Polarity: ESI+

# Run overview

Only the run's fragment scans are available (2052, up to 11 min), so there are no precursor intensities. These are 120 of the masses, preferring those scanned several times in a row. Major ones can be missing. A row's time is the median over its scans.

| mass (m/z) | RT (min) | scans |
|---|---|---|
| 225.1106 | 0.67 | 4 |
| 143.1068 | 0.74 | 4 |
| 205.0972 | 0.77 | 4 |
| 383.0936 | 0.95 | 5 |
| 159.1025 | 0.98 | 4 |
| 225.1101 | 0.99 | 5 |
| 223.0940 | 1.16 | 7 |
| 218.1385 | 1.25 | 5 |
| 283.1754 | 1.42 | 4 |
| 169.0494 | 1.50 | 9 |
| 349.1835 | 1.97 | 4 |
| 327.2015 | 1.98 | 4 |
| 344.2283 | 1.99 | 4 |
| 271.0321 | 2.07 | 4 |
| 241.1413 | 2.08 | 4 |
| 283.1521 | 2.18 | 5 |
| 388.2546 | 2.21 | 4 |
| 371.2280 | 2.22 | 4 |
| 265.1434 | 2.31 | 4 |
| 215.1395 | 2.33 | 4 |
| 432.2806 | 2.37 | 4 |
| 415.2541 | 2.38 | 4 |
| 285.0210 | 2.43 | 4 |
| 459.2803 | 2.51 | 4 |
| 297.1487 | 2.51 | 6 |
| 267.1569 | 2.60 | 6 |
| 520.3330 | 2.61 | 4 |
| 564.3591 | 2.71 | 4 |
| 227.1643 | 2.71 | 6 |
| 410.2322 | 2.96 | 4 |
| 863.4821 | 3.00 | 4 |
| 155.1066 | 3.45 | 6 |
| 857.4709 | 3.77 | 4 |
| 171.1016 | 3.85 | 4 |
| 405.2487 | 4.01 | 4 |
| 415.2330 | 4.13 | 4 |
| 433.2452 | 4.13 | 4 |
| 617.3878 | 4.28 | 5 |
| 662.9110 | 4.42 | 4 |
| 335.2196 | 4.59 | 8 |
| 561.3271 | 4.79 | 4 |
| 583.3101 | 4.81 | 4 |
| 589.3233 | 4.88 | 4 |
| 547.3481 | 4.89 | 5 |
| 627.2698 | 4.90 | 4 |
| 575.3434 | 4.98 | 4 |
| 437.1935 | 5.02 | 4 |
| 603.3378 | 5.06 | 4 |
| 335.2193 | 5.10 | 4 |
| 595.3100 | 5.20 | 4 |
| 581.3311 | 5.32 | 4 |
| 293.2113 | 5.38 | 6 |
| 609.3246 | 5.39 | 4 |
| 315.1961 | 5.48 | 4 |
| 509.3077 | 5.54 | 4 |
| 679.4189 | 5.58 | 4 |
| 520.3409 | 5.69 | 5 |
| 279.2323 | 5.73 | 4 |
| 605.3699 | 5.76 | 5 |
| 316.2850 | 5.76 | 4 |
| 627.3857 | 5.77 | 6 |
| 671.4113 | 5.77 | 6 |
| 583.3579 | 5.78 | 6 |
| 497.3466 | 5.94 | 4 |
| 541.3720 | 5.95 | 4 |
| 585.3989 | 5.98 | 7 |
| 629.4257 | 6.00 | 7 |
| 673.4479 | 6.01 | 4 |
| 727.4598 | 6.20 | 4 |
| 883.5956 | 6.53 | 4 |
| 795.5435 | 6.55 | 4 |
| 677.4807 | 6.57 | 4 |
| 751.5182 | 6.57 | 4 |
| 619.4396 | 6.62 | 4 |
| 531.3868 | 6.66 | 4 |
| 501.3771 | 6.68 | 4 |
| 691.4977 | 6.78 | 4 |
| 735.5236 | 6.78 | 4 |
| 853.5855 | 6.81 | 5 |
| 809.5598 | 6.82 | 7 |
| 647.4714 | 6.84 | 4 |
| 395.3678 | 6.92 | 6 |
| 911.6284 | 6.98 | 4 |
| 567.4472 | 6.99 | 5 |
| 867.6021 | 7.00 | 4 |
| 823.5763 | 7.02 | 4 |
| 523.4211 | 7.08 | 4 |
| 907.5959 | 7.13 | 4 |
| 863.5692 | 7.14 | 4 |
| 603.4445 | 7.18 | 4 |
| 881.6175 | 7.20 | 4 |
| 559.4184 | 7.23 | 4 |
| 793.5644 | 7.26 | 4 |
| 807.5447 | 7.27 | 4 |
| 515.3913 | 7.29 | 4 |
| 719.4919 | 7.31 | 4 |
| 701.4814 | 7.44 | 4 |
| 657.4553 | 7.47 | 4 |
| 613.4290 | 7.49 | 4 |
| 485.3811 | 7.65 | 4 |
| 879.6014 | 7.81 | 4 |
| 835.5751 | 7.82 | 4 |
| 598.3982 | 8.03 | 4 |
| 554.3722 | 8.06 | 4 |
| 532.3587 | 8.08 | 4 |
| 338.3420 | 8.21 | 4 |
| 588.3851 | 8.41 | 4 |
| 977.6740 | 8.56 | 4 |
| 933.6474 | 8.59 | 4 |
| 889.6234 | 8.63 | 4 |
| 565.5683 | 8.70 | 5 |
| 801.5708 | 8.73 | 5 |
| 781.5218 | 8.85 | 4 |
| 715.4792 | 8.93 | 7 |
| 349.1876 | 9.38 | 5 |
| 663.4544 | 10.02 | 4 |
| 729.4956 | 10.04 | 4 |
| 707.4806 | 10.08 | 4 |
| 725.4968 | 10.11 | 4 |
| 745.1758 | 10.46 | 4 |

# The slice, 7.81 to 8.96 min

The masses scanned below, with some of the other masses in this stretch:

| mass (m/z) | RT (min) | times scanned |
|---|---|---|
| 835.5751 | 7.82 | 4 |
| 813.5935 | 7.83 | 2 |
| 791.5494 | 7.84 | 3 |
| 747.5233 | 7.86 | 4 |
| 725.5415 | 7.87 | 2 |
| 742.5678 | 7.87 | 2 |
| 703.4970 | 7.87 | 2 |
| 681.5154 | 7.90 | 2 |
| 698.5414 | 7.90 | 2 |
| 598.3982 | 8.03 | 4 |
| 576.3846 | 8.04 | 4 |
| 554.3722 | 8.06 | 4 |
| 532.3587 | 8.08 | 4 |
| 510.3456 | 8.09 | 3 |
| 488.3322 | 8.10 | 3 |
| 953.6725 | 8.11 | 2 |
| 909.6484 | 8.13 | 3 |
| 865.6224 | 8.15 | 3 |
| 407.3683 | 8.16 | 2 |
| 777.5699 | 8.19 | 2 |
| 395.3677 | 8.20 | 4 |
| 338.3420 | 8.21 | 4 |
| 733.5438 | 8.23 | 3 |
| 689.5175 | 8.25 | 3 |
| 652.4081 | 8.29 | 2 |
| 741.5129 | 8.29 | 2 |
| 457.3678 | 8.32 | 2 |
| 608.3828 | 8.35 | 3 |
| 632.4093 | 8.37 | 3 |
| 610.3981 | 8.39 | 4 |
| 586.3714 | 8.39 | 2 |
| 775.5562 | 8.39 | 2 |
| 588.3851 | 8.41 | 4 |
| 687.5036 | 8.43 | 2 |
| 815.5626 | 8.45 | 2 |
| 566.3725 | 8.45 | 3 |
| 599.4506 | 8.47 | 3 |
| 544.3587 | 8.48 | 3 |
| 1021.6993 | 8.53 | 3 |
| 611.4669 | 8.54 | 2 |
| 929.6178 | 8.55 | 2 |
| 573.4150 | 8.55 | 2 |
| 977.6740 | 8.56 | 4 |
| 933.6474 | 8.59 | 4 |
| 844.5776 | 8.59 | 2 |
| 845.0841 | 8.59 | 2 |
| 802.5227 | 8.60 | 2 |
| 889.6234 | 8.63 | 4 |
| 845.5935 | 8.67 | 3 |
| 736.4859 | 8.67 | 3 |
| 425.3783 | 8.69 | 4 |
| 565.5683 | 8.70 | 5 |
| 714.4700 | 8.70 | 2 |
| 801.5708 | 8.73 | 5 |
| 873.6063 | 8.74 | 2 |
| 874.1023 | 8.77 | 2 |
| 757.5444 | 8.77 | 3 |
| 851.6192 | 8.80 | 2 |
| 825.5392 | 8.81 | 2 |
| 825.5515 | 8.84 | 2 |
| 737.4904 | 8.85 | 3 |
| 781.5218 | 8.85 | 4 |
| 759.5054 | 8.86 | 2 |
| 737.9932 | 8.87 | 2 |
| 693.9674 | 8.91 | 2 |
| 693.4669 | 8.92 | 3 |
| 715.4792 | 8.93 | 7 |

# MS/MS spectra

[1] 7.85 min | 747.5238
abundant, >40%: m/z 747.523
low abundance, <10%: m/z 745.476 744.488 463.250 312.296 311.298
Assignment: Best ion formula, uncertain: C38H76NaO12+. A better scan would help confirm this.

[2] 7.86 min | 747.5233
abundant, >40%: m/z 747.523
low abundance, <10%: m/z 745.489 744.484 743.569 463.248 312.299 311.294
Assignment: Best ion formula, uncertain: C38H76NaO12+. A better scan would help confirm this.

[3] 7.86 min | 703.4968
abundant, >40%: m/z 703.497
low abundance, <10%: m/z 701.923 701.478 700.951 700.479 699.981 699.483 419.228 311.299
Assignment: Best ion formula, uncertain: C36H72NaO11+. A better scan would help confirm this.

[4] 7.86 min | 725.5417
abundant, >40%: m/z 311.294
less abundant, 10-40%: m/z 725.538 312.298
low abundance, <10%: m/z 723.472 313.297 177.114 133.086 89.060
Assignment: [M+H]+ of C38H76O12; a weak lead is CCCCCCCCCCCCCCCCCC(=O)OCCOCCOCCOCCOCCOCCOCCOCCOCCOCCO or something close to it. Confidence 0.58.
Assigned peaks:
89.060 C4H9O2+
133.086 C6H13O3+
311.294 C20H39O2+
725.538 precursor

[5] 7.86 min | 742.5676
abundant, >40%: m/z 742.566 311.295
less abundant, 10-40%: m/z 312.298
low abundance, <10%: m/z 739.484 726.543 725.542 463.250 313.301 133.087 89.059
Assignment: Elutes with scan 4, and together they fit one molecule, C38H76O12, as [M+H]+ there and [M+NH4]+ here. So this ion is probably C38H80NO12+.
Assigned peaks:
89.059 C4H9O2+
311.295 C20H39O2+
725.542 C38H77O12+ (loss of NH3)
742.566 precursor

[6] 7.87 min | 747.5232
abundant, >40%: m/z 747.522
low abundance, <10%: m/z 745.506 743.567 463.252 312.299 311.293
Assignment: Elutes with scan 4, and together they fit one molecule, C38H76O12, as [M+H]+ there and [M+Na]+ here. [M+Na]+ of C38H76O12; a weak lead is CCCCCCCCCCCCCCCCCC(=O)OCCOCCOCCOCCOCCOCCOCCOCCOCCOCCO or something close to it.

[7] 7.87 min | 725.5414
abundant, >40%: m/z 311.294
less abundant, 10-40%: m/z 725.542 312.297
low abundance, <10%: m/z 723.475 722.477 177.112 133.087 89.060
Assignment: [M+H]+ of C38H76O12; a weak lead is CCCCCCCCCCCCCCCCCC(=O)OCCOCCOCCOCCOCCOCCOCCOCCOCCOCCO or something close to it. Confidence 0.58.
Assigned peaks:
89.060 C4H9O2+
177.112 C8H17O4+
311.294 C20H39O2+
725.542 precursor

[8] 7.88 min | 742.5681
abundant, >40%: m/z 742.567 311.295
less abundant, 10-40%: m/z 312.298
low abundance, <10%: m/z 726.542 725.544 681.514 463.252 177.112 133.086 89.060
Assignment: Appears at about the same time as scan 4, and together they fit one molecule, C38H76O12, as [M+H]+ there and [M+NH4]+ here. The ion is then C38H80NO12+.
Assigned peaks:
89.060 C4H9O2+
133.086 C6H13O3+
311.295 C20H39O2+
681.514 C36H73O11+ (loss of C2H7NO)
742.567 precursor

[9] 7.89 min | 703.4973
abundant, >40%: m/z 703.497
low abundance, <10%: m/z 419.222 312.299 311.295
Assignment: Best ion formula, uncertain: C36H72NaO11+. A better scan would help confirm this.

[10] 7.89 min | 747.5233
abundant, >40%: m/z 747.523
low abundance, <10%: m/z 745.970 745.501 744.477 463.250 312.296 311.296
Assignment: Appears at about the same time as scan 4, and together they fit one molecule, C38H76O12, as [M+H]+ there and [M+Na]+ here. So this ion is probably C38H76NaO12+.

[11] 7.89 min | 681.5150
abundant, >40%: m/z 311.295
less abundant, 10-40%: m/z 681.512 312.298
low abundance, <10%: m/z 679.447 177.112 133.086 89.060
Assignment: [M+H]+ of C36H72O11; a weak lead is CCCCCCCCCCCCCCCCCC(=O)OCCOCCOCCOCCOCCOCCOCCOCCOCCO or something close to it. Confidence 0.67. Likely class: Fatty Acyls.
Assigned peaks:
89.060 C4H9O2+
133.086 C6H13O3+
311.295 C20H39O2+
681.512 precursor

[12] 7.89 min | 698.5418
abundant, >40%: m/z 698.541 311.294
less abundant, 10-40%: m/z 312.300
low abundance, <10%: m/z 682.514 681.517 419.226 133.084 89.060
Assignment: Elutes with scan 11, and together they fit one molecule, C36H72O11, as [M+H]+ there and [M+NH4]+ here. So this ion is probably C36H76NO11+.
Assigned peaks:
89.060 C4H9O2+
311.294 C20H39O2+
698.541 precursor

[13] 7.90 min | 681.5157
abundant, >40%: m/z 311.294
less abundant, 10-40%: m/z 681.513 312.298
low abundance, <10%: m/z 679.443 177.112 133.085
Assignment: [M+H]+ of C36H72O11; a weak lead is CCCCCCCCCCCCCCCCCC(=O)OCCOCCOCCOCCOCCOCCOCCOCCOCCO or something close to it. Confidence 0.66. Likely class: Fatty Acyls.
Assigned peaks:
133.085 C6H13O3+
311.294 C20H39O2+
681.513 precursor

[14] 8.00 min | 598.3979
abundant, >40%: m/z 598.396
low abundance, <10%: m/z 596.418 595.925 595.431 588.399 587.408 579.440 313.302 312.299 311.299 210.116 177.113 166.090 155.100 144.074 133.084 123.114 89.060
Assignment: Fragments with one fitting formula: 89.060 C4H9O2+. Possible markers: 89.060 (polyethylene glycol unit). No formula scored well. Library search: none.

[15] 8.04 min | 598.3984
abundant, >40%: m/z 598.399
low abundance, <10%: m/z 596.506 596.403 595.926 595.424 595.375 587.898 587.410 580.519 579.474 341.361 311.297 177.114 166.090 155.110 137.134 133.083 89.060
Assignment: Fragments with one fitting formula: 89.060 C4H9O2+. Possible markers: 89.060 (polyethylene glycol unit). No formula scored well. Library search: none.

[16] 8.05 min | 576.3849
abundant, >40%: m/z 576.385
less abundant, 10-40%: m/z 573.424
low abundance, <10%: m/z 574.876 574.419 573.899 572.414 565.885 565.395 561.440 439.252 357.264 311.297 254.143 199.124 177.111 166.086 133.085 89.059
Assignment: Fragments with one fitting formula: 166.086 C9H12NO2+. No formula scored well. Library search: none.

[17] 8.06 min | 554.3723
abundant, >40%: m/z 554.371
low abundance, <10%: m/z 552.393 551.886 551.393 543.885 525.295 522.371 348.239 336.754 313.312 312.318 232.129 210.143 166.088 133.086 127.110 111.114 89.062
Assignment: Fragments with one fitting formula: 133.086 C6H13O3+. Possible markers: 133.086 (polyethylene glycol unit). No formula scored well. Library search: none.

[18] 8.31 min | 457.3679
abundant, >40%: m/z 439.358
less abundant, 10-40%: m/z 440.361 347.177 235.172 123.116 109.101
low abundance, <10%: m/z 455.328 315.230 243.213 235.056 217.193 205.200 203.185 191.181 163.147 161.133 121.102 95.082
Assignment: The ion is C30H49O3+. Confidence 1.00. Likely class: Prenol lipids.
Candidates for C30H48O3 [M+H]+, with the chance of each:
Ganoderique acid Z, CC(=CCCC(C)C1CCC2(C)C3=C(CCC12C)C1(C)CCC(O)C(C)(C)C1CC3)C(=O)O (4%)
Bryonolic acid, CC1(C(=O)O)CCC2(C)CCC3(C)C4=C(CCC3(C)C2C1)C1(C)CCC(O)C(C)(C)C1CC4 (4%)
Masticadienolic acid, CC(=CCCC(C)C1CCC2(C)C3=CCC4C(C)(C)C(O)CCC4(C)C3CCC12C)C(=O)O (3%)
not listed (89%)
Assigned peaks:
109.101 C8H13+
123.116 C9H15+
161.133 C12H17+
315.230 C21H31O2+
439.358 C30H47O2+ (loss of H2O)

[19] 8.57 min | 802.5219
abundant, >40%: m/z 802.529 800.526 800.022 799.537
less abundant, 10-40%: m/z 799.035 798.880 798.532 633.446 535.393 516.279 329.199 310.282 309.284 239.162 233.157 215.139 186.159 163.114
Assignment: No formula scored well. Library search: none.

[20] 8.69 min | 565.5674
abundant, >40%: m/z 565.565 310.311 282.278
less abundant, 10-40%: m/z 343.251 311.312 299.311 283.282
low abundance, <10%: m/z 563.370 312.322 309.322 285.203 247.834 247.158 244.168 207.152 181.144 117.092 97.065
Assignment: Best ion formula, uncertain: C36H73N2O2+. Confidence 0.75.
Candidates for C36H72N2O2 [M+H]+, with the chance of each:
N-[2-(hexadecanoylamino)ethyl]octadecanamide, CCCCCCCCCCCCCCCCCC(=O)NCCNC(=O)CCCCCCCCCCCCCCC (31%)
N-[4-(hexadecanoylamino)butyl]hexadecanamide, CCCCCCCCCCCCCCCC(=O)NCCCCNC(=O)CCCCCCCCCCCCCCC (8%)
not listed (61%)
Assigned peaks:
97.065 C6H9O+
117.092 C6H13O2+
282.278 C18H36NO+
310.311 C20H40NO+
565.565 precursor

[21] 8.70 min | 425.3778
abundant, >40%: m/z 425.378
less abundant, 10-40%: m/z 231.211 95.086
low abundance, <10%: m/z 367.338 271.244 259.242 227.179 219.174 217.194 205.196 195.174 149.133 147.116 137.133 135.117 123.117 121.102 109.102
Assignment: The ion is C30H49O+. Confidence 1.00. Likely class: Prenol lipids.
Assigned peaks:
95.086 C7H11+
109.102 C8H13+
123.117 C9H15+
135.117 C10H15+
137.133 C10H17+
147.116 C11H15+
149.133 C11H17+
195.174 C13H23O+
217.194 C16H25+
219.174 C15H23O+
227.179 C17H23+
231.211 C17H27+
259.242 C19H31+
425.378 precursor

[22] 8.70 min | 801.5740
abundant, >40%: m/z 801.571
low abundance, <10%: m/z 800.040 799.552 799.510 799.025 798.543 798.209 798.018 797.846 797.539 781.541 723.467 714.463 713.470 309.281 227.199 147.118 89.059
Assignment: Best ion formula, uncertain: C42H82NaO12+. A better scan would help confirm this.

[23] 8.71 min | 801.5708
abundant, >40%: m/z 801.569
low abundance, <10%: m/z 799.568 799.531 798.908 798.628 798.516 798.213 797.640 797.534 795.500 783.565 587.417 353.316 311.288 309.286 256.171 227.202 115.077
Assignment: Best ion formula, uncertain: C42H82NaO12+. A better scan would help confirm this.

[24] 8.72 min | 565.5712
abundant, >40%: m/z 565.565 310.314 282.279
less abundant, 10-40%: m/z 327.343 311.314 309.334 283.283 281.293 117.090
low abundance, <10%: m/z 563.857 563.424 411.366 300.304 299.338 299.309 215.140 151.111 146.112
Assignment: No formula scored well. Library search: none.

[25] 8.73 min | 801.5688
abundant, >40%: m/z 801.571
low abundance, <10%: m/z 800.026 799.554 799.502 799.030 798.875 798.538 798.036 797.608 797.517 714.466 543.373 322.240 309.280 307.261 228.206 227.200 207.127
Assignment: Best ion formula, uncertain: C42H82NaO12+. A better scan would help confirm this.

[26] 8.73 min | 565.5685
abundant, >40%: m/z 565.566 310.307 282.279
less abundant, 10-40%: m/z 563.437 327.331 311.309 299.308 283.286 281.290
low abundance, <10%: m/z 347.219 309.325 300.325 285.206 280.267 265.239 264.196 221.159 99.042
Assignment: The ion is C36H73N2O2+. A better scan would help confirm this.

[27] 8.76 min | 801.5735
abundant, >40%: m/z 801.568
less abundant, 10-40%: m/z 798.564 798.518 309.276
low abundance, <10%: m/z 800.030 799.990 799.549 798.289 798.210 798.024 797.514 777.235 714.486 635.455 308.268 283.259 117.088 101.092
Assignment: Best ion formula, uncertain: C42H82NaO12+. A better scan would help confirm this.

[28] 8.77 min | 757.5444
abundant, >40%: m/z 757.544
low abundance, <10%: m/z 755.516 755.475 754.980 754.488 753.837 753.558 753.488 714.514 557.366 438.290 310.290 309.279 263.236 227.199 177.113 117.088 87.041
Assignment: Best ion formula, uncertain: C40H78NaO11+. Another ion of the same compound would help confirm this.

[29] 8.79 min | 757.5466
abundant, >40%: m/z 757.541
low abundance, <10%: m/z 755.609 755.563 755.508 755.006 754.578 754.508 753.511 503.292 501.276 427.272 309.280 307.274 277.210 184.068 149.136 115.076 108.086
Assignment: Best ion formula, uncertain: C40H78NaO11+. Another ion of the same compound would help confirm this.

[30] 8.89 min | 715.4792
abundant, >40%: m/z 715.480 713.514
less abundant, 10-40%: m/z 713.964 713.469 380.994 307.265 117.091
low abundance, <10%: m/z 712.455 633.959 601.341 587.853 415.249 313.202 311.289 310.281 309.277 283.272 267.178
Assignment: Fragments with one fitting formula: 117.091 C6H13O2+. No formula scored well. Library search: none.

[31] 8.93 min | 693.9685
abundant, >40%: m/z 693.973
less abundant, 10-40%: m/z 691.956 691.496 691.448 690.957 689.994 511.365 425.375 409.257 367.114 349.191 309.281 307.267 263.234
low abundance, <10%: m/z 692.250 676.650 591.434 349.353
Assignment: No formula scored well. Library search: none.

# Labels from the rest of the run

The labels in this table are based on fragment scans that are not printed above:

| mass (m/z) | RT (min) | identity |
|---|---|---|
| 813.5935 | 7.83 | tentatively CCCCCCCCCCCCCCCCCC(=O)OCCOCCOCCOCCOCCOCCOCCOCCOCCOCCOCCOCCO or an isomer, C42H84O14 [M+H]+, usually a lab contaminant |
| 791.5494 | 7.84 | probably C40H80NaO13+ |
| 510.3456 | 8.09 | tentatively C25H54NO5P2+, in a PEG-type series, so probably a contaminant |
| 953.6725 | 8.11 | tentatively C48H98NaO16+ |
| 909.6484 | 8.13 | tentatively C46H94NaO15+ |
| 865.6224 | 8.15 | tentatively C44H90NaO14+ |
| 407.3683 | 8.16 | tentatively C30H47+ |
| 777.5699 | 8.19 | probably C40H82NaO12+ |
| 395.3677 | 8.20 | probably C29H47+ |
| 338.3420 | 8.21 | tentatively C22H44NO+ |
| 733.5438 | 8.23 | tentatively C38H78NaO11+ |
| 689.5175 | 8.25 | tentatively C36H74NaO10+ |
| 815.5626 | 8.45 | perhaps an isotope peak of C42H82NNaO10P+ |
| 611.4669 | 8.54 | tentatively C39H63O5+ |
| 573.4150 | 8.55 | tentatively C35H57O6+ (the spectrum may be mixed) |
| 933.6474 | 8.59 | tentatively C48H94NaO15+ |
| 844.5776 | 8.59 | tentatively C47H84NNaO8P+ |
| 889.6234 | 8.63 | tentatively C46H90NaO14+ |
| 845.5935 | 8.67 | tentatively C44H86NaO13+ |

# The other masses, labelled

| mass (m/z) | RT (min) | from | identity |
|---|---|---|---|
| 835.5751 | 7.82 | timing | probably [M+Na]+ of the molecule that gives 813.5935 (C42H84O14), usually a lab contaminant |
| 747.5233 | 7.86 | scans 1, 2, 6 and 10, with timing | probably [M+Na]+ of the molecule that gives 725.5415 (C38H76O12), usually a lab contaminant |
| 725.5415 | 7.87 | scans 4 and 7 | tentatively CCCCCCCCCCCCCCCCCC(=O)OCCOCCOCCOCCOCCOCCOCCOCCOCCOCCO or an isomer, C38H76O12 [M+H]+, usually a lab contaminant |
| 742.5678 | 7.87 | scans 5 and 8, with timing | probably [M+NH4]+ of the molecule that gives 725.5415 (C38H76O12), usually a lab contaminant |
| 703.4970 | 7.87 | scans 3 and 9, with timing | probably [M+Na]+ of the molecule that gives 681.5154 (C36H72O11), usually a lab contaminant |
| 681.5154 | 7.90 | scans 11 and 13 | tentatively CCCCCCCCCCCCCCCCCC(=O)OCCOCCOCCOCCOCCOCCOCCOCCOCCO or an isomer, C36H72O11 [M+H]+, usually a lab contaminant |
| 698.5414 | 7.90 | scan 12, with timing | probably [M+NH4]+ of the molecule that gives 681.5154 (C36H72O11), usually a lab contaminant |
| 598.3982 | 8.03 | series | probably an ethoxylated polymer, one of a series 44.026 Da apart in neutral mass |
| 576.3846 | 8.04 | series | probably an ethoxylated polymer, one of a series 44.026 Da apart in neutral mass |
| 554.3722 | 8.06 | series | probably an ethoxylated polymer, one of a series 44.026 Da apart in neutral mass |
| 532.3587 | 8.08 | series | probably an ethoxylated polymer, one of a series 44.026 Da apart in neutral mass |
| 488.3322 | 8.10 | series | probably an ethoxylated polymer, one of a series 44.026 Da apart in neutral mass |
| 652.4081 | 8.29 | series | probably an ethoxylated polymer, one of a series 44.026 Da apart in neutral mass |
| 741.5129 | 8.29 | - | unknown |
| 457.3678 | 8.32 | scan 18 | C30H49O3+ |
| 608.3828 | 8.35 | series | probably an ethoxylated polymer, one of a series 44.026 Da apart in neutral mass |
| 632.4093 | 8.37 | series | probably an ethoxylated polymer, one of a series 44.026 Da apart in neutral mass |
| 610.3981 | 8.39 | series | probably an ethoxylated polymer, one of a series 44.026 Da apart in neutral mass |
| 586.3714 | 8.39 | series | probably an ethoxylated polymer, one of a series 44.026 Da apart in neutral mass |
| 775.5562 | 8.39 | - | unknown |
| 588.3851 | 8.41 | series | probably an ethoxylated polymer, one of a series 44.026 Da apart in neutral mass |
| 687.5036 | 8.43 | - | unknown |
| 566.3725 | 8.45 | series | probably an ethoxylated polymer, one of a series 44.026 Da apart in neutral mass |
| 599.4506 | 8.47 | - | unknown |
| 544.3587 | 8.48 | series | probably an ethoxylated polymer, one of a series 44.026 Da apart in neutral mass |
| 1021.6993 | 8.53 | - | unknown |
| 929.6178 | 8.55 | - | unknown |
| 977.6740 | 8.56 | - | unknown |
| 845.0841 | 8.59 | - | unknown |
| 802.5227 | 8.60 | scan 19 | unknown |
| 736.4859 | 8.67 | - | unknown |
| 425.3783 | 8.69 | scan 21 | C30H49O+ |
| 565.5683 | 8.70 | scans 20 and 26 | tentatively C36H73N2O2+ |
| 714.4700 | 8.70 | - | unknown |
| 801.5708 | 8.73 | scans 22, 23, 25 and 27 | tentatively C42H82NaO12+ |
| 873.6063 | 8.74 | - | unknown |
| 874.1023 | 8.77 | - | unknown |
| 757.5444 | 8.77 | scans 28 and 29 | tentatively C40H78NaO11+ |
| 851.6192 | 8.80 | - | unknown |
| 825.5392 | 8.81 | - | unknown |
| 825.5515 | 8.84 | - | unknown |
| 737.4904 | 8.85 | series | probably an ethoxylated polymer, one of a series 44.026 Da apart in neutral mass |
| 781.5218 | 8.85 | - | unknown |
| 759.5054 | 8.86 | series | probably an ethoxylated polymer, one of a series 44.026 Da apart in neutral mass |
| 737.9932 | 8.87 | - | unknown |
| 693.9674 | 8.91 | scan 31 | unknown |
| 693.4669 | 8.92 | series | probably an ethoxylated polymer, one of a series 44.026 Da apart in neutral mass |
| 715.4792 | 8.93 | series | probably an ethoxylated polymer, one of a series 44.026 Da apart in neutral mass |

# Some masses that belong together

- At 7.83 min, 2 masses probably come from one molecule, tentatively CCCCCCCCCCCCCCCCCC(=O)OCCOCCOCCOCCOCCOCCOCCOCCOCCOCCOCCOCCO or an isomer (C42H84O14), usually a lab contaminant: 813.5935 [M+H]+ and 835.5751 [M+Na]+.
- At 7.87 min, 3 masses probably come from one molecule, tentatively CCCCCCCCCCCCCCCCCC(=O)OCCOCCOCCOCCOCCOCCOCCOCCOCCOCCO or an isomer (C38H76O12), usually a lab contaminant: 725.5415 [M+H]+, 747.5233 [M+Na]+ and 742.5678 [M+NH4]+.
- At 7.90 min, 3 masses probably come from one molecule, tentatively CCCCCCCCCCCCCCCCCC(=O)OCCOCCOCCOCCOCCOCCOCCOCCOCCO or an isomer (C36H72O11), usually a lab contaminant: 681.5154 [M+H]+, 703.4970 [M+Na]+ and 698.5414 [M+NH4]+.